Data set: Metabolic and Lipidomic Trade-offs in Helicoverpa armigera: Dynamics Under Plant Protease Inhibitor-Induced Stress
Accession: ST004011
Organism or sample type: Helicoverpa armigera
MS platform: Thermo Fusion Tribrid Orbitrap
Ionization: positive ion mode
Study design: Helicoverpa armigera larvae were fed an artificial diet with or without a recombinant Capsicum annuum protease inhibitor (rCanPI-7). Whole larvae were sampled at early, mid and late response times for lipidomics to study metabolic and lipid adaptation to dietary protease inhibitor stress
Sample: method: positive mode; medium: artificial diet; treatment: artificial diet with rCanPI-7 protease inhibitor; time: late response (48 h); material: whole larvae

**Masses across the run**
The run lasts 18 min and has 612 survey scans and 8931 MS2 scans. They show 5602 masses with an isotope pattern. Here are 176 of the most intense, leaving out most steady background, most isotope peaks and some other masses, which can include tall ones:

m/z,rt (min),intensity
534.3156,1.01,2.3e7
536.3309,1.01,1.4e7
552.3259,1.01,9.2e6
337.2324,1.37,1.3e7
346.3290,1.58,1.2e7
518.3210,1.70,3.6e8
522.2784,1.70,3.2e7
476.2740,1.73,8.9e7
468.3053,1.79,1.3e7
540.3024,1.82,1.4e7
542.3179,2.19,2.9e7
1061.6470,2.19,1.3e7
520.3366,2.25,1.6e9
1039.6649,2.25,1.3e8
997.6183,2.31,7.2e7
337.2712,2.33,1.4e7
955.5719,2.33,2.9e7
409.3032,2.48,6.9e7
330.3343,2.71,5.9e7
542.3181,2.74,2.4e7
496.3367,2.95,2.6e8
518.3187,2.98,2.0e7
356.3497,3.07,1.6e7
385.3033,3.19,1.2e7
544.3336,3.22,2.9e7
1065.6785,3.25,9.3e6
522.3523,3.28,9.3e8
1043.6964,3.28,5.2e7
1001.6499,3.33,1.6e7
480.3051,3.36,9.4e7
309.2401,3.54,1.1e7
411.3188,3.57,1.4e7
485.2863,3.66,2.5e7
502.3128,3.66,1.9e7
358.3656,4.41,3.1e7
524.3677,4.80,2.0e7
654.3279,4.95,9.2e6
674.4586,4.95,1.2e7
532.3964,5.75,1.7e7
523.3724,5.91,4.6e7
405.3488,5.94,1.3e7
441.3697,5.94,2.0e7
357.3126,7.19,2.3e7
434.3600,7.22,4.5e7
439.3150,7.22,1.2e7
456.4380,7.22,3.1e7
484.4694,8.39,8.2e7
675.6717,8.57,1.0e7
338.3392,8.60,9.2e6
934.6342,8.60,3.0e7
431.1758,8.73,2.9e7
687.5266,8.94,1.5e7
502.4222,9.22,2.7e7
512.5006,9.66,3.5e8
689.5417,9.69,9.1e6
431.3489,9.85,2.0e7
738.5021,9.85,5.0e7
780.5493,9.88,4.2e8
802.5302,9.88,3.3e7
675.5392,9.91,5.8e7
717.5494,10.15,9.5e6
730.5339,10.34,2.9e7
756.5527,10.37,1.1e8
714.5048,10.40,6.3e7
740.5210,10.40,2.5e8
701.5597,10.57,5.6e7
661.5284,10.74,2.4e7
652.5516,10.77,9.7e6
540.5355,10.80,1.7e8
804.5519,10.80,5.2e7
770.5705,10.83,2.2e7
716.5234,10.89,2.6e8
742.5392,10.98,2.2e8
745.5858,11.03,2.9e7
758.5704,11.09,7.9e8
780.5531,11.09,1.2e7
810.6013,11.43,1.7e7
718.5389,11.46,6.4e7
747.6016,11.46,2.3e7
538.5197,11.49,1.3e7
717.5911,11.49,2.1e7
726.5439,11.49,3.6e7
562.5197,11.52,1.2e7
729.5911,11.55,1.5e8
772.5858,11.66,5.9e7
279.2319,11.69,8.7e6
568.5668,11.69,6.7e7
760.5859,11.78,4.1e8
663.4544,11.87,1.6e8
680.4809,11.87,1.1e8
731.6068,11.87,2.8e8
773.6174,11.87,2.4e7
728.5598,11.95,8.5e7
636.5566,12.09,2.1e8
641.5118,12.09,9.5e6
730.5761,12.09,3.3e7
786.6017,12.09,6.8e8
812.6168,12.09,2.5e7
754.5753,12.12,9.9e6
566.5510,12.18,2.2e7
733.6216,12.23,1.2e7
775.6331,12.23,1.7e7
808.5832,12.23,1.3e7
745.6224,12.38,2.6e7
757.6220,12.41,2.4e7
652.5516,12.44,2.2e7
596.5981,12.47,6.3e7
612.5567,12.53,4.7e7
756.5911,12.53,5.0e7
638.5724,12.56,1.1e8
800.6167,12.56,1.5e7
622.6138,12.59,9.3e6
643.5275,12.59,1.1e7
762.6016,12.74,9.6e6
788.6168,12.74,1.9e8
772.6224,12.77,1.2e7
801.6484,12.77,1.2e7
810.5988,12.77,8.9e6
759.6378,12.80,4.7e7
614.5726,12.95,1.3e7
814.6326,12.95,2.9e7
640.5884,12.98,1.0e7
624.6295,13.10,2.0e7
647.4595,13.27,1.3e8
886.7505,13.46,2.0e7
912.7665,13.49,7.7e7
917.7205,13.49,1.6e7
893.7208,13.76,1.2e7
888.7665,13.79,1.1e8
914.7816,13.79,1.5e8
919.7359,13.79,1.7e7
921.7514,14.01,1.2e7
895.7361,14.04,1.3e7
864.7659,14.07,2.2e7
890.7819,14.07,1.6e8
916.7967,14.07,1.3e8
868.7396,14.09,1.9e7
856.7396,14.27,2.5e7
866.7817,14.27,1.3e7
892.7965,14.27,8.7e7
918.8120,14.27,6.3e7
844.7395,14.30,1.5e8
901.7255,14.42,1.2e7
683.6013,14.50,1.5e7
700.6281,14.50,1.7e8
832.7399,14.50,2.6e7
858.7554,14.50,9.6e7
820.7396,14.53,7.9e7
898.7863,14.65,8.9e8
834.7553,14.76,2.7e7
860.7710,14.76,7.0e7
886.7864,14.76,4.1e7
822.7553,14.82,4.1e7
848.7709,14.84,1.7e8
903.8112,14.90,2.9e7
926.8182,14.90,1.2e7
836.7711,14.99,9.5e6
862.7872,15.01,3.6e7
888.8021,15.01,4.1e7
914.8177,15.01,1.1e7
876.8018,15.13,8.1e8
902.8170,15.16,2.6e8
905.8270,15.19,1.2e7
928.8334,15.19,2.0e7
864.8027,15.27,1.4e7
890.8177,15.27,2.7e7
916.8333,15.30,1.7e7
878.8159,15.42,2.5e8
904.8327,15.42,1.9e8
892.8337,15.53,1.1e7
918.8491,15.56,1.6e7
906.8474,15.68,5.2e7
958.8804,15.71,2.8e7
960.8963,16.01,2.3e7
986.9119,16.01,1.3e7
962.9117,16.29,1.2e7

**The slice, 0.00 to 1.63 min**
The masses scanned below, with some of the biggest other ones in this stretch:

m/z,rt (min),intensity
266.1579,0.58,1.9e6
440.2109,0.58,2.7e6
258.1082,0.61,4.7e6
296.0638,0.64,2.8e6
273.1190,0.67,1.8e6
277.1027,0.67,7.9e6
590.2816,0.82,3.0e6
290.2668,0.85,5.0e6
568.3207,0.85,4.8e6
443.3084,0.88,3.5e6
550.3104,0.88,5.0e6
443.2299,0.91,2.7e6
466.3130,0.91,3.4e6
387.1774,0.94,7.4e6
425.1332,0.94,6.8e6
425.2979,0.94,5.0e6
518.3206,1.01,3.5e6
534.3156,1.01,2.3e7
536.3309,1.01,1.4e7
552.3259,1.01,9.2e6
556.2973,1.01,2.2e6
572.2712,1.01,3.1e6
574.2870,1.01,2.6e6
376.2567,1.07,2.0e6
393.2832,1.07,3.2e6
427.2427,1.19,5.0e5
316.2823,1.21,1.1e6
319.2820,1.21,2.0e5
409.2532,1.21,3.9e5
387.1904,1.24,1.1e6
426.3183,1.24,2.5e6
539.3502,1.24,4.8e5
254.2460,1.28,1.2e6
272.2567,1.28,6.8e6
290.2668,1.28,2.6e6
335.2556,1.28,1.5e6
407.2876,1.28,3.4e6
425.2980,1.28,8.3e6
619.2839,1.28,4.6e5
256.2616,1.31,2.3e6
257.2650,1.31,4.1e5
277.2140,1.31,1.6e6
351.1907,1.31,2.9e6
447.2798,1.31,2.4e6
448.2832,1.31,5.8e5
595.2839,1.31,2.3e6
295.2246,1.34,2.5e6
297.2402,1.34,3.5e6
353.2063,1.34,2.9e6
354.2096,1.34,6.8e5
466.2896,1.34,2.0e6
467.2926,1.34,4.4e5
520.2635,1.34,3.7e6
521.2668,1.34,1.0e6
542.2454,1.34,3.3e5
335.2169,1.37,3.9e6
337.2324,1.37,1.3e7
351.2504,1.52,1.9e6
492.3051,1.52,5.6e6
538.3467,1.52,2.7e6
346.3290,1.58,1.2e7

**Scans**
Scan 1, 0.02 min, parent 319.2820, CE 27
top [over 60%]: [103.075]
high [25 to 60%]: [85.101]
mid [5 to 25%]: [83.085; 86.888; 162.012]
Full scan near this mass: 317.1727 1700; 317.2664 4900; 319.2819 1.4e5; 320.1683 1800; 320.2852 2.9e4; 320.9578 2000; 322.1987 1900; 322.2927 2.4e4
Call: Fragments: 103.075 C5H11O2+, 85.101 C6H13+. Ion C18H39O4+, likely [M+H]+ of C18H38O4; structure open. Class: Organooxygen compounds.
Possible structures for C18H38O4 [M+H]+ (probability):
1-[2-[2-(2-methoxyethoxy)ethoxy]ethoxy]undecane, CCCCCCCCCCCOCCOCCOCCOC 0.11
other 0.89

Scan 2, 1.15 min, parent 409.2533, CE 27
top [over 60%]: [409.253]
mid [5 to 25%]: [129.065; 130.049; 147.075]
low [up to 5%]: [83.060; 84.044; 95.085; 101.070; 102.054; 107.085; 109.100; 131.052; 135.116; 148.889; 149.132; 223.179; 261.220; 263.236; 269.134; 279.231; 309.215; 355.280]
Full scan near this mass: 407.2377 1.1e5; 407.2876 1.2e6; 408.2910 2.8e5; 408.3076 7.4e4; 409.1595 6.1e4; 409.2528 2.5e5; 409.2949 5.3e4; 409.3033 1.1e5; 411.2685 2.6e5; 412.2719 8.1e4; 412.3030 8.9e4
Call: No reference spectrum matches. Formula: undetermined. Fragments with one fitting formula: 149.132 C11H17+, 102.054 C4H8NO2+, 101.070 C4H9N2O+, 95.085 C7H11+.

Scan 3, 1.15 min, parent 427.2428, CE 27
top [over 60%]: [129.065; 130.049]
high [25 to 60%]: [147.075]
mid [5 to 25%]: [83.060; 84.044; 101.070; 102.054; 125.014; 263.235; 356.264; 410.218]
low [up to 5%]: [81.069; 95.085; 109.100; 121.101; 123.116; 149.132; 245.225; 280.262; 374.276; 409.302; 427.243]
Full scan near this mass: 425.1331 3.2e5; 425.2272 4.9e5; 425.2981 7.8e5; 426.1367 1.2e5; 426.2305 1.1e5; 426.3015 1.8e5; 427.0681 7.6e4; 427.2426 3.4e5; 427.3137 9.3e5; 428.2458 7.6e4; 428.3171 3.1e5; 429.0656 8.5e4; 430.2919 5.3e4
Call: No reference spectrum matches. Tentative formulas, best first: C21H35N2O7+, score 0.79. The first would be C21H34N2O7 as [M+H]+. Fragments with one fitting formula: 102.054 C4H8NO2+, 101.070 C4H9N2O+, 83.060 C4H7N2+. The spectrum may be mixed.

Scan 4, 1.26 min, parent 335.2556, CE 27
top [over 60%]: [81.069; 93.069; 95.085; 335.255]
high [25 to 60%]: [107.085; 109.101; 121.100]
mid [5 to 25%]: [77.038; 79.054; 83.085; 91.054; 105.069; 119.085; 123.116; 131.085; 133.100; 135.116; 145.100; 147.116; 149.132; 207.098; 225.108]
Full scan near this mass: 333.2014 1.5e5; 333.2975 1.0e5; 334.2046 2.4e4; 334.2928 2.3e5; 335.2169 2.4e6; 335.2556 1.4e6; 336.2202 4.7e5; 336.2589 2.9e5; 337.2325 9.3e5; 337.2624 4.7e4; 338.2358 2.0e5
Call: Tentatively the lipid MG 18:3 (C21H36O4, [M+H-H2O]+). The spectrum may be mixed.

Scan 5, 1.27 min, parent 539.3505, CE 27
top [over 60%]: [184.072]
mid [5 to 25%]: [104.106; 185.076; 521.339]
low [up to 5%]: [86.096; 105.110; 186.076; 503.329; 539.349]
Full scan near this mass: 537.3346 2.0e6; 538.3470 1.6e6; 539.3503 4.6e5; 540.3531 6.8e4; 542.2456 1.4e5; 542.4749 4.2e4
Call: Tentatively the lipid PC 18:0 (C26H52NO8P, [M+H]+). The selected precursor is its M+1 isotope peak.

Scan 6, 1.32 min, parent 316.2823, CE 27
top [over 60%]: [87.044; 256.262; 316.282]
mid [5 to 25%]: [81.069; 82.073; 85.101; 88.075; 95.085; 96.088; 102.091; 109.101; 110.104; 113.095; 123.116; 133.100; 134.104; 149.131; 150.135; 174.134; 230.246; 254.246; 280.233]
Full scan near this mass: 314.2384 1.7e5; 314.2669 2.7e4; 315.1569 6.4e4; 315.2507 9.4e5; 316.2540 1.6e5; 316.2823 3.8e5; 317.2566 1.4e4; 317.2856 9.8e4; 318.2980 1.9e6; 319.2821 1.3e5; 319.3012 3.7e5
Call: Fragment formulas: 256.262 C16H34NO+, 95.085 C7H11+, 87.044 C4H7O2+. Ion formula probably C18H38NO3+.

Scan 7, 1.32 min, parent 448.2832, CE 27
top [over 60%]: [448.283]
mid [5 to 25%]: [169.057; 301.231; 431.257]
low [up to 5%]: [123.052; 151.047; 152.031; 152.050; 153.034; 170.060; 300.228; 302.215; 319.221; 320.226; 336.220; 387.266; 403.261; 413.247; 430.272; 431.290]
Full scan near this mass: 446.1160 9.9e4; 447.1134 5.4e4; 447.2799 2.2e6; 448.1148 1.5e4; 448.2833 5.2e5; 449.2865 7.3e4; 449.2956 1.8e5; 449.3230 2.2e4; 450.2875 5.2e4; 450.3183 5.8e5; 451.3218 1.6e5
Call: Ion formula C22H43NO6P+; adduct and structure open. Another ion of the same compound would help confirm this.

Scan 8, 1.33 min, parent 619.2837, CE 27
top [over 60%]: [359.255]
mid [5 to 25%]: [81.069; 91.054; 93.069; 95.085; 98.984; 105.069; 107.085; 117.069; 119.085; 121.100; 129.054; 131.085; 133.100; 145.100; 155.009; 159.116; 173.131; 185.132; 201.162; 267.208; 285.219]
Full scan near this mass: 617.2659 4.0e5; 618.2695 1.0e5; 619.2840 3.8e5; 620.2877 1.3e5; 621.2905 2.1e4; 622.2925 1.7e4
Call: Peaks explained: 359.255 C23H35O3+, 93.069 C7H9+. Probably LPI 20:5, C29H47O12P, as [M+H]+.

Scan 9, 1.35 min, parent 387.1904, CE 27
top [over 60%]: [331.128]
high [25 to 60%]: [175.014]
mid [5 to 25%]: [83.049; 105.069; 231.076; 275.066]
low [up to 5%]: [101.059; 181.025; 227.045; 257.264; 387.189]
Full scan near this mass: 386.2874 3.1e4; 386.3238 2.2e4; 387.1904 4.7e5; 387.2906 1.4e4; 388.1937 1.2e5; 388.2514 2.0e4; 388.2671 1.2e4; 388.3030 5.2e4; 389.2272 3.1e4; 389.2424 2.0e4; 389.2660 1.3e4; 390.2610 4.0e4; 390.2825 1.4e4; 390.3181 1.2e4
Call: Ion formula probably C21H27N2O5+. This scan alone may not settle the call.

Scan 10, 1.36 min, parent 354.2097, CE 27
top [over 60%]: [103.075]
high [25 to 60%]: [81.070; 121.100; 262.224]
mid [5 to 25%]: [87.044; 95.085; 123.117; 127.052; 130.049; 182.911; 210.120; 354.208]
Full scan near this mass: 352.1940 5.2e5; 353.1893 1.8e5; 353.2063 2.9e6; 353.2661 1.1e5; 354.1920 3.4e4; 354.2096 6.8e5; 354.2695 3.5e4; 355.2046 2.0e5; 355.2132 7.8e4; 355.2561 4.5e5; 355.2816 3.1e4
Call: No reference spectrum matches. Formula: undetermined. Fragments with one fitting formula: 130.049 C5H8NO3+, 123.117 C9H15+, 87.044 C4H7O2+, 81.070 C6H9+.

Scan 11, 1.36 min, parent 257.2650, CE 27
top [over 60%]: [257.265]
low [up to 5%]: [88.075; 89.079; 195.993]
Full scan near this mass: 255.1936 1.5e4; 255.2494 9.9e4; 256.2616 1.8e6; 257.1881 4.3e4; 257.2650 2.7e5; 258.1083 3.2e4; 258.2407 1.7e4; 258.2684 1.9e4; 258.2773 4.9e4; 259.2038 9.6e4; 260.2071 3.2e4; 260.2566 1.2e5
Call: Ion C16H34NO+, likely [M+H]+ of C16H33NO; structure open. The selected precursor is its M+1 isotope peak.

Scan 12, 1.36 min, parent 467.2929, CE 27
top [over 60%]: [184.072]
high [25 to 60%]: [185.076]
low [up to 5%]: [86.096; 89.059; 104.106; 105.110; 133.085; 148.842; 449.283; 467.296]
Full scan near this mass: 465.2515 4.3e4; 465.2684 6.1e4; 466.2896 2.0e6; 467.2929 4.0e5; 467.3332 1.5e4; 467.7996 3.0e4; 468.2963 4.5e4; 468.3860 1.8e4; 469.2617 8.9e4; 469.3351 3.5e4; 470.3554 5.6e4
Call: Tentatively the lipid LPC 14:1 (C22H44NO7P, [M+H]+). The selected precursor is its M+1 isotope peak.

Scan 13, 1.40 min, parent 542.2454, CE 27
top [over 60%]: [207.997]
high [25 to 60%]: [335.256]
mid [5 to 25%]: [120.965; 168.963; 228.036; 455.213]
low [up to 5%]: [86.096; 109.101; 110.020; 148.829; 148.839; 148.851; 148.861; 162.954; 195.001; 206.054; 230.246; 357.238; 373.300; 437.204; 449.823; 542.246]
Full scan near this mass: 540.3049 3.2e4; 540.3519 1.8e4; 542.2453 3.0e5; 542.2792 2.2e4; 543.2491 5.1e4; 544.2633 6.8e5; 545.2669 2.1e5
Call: Tentatively the lipid LPS 18:3 (C24H42NO9P, [M+Na]+). Another ion of the same compound would help confirm this.

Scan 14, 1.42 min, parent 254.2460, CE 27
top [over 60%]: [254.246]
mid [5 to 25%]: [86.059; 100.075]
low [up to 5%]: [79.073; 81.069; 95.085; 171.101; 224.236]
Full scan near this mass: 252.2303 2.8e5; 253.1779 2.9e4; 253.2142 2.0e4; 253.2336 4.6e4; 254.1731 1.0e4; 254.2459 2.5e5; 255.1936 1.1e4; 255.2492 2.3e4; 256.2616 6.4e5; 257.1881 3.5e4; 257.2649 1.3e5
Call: Fragments: 224.236 C15H30N+, 100.075 C5H10NO+, 95.085 C7H11+, 86.059 C4H8NO+, 81.069 C6H9+. Ion formula C16H32NO+; adduct and structure open.

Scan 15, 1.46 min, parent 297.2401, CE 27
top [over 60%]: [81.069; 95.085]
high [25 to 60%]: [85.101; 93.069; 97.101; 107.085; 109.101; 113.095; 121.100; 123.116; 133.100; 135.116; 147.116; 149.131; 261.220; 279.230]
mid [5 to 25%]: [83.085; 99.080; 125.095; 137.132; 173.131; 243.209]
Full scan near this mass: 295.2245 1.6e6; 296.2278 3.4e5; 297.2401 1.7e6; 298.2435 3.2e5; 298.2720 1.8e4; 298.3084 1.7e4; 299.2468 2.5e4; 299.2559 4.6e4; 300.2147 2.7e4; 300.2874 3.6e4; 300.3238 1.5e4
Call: Peaks explained: 109.101 C8H13+, 95.085 C7H11+, 81.069 C6H9+. Ion formula C18H33O3+; adduct and structure open.

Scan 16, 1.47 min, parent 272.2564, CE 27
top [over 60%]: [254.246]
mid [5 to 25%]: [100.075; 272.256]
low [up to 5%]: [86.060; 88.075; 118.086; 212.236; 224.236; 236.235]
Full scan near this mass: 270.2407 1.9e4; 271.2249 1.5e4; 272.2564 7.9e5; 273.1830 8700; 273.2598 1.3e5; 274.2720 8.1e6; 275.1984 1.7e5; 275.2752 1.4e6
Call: Ion C16H34NO2+, likely [M+H]+ of C16H33NO2; structure open.

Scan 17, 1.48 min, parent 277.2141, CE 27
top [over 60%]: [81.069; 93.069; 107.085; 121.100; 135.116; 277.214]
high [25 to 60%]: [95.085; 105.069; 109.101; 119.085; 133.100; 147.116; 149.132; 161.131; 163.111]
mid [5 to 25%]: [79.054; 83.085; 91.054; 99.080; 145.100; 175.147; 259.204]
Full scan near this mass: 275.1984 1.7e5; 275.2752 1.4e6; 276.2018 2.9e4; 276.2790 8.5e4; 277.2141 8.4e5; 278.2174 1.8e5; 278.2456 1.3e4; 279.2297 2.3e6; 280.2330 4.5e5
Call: Ion formula C16H30NaO2+; adduct and structure open. Another ion of the same compound would help confirm this.

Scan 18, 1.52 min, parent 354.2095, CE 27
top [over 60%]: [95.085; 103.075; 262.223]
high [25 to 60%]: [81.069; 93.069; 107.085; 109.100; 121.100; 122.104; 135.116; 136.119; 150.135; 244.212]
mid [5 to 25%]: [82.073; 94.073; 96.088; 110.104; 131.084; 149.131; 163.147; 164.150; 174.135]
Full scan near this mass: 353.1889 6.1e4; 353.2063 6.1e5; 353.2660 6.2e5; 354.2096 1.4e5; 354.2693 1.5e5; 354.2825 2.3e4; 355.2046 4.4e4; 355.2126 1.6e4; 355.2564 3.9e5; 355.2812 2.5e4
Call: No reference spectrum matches. Formula: undetermined. Fragments with one fitting formula: 95.085 C7H11+. The spectrum may be mixed.

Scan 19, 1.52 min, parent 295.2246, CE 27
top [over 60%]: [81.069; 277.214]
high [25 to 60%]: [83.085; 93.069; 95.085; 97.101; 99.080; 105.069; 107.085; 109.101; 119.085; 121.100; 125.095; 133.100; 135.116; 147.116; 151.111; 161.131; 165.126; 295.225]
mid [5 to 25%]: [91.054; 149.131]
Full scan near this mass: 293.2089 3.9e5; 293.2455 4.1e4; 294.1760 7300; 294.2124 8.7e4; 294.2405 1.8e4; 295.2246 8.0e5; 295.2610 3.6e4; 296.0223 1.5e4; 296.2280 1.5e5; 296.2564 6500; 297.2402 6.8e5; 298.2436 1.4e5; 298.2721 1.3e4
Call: Ion formula C16H32NaO3+; adduct and structure open. Another ion of the same compound would help confirm this.

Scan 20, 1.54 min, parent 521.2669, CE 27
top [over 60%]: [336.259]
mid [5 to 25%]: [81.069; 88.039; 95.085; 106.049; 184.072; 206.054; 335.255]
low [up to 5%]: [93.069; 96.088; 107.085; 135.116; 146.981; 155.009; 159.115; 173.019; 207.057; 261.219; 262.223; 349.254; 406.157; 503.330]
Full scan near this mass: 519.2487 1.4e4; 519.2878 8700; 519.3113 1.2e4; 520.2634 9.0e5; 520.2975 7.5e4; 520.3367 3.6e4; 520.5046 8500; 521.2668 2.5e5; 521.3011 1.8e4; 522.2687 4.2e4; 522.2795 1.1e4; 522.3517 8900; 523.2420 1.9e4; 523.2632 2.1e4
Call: Ion formula C26H43NaO7P+; adduct and structure open. Another ion of the same compound would help confirm this.

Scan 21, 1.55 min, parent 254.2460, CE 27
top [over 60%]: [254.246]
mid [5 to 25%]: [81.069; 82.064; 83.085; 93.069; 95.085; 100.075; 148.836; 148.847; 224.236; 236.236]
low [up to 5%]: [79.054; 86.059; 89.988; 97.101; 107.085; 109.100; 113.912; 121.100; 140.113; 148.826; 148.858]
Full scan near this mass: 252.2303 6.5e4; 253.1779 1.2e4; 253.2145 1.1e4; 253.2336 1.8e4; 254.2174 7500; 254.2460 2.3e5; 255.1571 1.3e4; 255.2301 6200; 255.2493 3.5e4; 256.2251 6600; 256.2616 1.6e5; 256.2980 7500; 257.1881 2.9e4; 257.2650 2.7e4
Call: Appears at about the same time as scan 16, and together they fit one molecule, C16H33NO2, as [M+H]+ there and [M+H-H2O]+ here. The ion is then C16H32NO+.

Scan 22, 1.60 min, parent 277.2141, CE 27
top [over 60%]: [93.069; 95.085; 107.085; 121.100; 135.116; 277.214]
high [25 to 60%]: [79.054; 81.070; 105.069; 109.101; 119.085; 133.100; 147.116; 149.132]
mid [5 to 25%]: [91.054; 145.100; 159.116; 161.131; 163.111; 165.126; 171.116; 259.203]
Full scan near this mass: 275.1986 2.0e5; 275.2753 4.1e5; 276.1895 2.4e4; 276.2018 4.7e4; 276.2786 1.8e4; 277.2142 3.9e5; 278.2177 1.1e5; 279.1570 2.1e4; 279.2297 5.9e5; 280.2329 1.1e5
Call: Elutes with scan 19, which has this ion among its fragments, so it may be a piece broken off in the ion source. From this scan alone: Ion formula C18H29O2+; adduct and structure open.

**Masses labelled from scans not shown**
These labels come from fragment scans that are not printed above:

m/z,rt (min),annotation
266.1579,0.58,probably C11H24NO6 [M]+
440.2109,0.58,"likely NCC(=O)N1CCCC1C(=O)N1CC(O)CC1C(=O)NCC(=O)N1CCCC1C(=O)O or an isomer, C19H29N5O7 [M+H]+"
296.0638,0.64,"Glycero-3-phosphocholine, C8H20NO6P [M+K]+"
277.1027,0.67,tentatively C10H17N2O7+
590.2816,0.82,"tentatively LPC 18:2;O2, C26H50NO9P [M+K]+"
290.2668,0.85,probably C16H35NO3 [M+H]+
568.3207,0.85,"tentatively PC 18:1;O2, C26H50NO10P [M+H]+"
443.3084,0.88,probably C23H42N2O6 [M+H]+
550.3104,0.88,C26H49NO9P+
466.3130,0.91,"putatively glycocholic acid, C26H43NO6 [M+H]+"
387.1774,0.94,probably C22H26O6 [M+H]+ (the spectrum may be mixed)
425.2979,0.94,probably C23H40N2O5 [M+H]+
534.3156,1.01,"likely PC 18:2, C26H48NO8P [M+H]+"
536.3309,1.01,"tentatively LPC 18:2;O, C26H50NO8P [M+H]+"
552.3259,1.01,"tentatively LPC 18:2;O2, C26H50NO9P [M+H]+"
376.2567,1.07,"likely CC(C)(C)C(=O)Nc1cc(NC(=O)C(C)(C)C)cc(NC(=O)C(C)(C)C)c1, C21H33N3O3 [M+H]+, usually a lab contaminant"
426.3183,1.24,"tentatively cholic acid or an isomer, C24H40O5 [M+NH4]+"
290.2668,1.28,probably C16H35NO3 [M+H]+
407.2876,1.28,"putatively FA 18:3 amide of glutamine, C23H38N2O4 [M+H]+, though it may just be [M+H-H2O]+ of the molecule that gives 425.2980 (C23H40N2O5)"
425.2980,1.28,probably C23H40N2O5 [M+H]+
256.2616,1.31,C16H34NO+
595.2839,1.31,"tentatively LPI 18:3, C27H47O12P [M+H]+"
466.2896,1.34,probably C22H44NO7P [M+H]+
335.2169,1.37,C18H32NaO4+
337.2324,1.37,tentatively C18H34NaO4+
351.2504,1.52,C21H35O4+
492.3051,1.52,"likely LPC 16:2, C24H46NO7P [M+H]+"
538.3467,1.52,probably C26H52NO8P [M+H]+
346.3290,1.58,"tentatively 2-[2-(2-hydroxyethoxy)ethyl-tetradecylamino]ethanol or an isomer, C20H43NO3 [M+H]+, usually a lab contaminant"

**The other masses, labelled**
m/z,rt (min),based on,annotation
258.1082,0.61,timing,probably [M+H]+ of the molecule that gives 296.0638 (Glycero-3-phosphocholine)
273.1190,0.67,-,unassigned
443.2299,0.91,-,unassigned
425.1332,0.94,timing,probably [M+K]+ of the molecule that gives 387.1774 (C22H26O6)
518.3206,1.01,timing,probably [M+H-H2O]+ of the molecule that gives 536.3309 (tentatively LPC 18:2;O)
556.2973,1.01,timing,probably [M+Na]+ of the molecule that gives 534.3156 (likely PC 18:2)
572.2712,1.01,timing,probably [M+K]+ of the molecule that gives 534.3156 (likely PC 18:2)
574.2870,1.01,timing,probably [M+K]+ of the molecule that gives 536.3309 (tentatively LPC 18:2;O)
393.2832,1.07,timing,"probably [M+NH4]+ of the molecule that gives 376.2567 (C21H33N3O3), usually a lab contaminant"
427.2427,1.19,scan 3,unassigned
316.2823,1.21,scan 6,tentatively C18H38NO3+
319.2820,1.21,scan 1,probably C18H38O4 [M+H]+
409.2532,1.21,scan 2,unassigned
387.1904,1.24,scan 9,tentatively C21H27N2O5+
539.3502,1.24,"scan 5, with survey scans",probably an isotope peak of 538.3470
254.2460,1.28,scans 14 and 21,C16H32NO+
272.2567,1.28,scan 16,probably C16H33NO2 [M+H]+
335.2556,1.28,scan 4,"tentatively MG 18:3, C21H36O4 [M+H-H2O]+ (the spectrum may be mixed)"
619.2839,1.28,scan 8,"likely LPI 20:5, C29H47O12P [M+H]+"
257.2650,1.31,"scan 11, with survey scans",probably an isotope peak of 256.2616
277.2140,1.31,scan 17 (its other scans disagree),probably C16H30NaO2+
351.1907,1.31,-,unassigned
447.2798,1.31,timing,probably [M+Na]+ of the molecule that gives 425.2980 (C23H40N2O5)
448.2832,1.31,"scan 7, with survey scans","probably an isotope peak of 447.2798, and not the ion that its scan alone suggests"
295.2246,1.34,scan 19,probably C16H32NaO3+
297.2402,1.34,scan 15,C18H33O3+
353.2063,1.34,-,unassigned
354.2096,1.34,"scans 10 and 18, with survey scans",probably an isotope peak of 353.2063
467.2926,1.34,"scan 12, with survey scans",probably an isotope peak of 466.2896
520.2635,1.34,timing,probably [M+H]+ of the molecule that gives 542.2454 (tentatively LPS 18:3)
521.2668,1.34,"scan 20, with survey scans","probably an isotope peak of 520.2635, and not the ion that its scan alone suggests"
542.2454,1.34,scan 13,"tentatively LPS 18:3, C24H42NO9P [M+Na]+"

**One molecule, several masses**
- At 0.64 min, 2 masses probably come from one molecule, Glycero-3-phosphocholine (C8H20NO6P): 296.0638 [M+K]+ and 258.1082 [M+H]+.
- At 0.94 min, 2 masses probably come from one molecule, C22H26O6: 387.1774 [M+H]+ and 425.1332 [M+K]+.
- At 1.01 min, 3 masses probably come from one molecule, likely PC 18:2 (C26H48NO8P): 534.3156 [M+H]+, 556.2973 [M+Na]+ and 572.2712 [M+K]+.
- At 1.01 min, 3 masses probably come from one molecule, tentatively LPC 18:2;O (C26H50NO8P): 536.3309 [M+H]+, 574.2870 [M+K]+ and 518.3206 [M+H-H2O]+.
- At 1.07 min, 2 masses probably come from one molecule, likely CC(C)(C)C(=O)Nc1cc(NC(=O)C(C)(C)C)cc(NC(=O)C(C)(C)C)c1 (C21H33N3O3), usually a lab contaminant: 376.2567 [M+H]+ and 393.2832 [M+NH4]+.
- At 1.28 min, 2 masses probably come from one molecule, C23H40N2O5: 425.2980 [M+H]+ and 447.2798 [M+Na]+.
- At 1.34 min, 2 masses probably come from one molecule, tentatively LPS 18:3 (C24H42NO9P): 542.2454 [M+Na]+ and 520.2635 [M+H]+.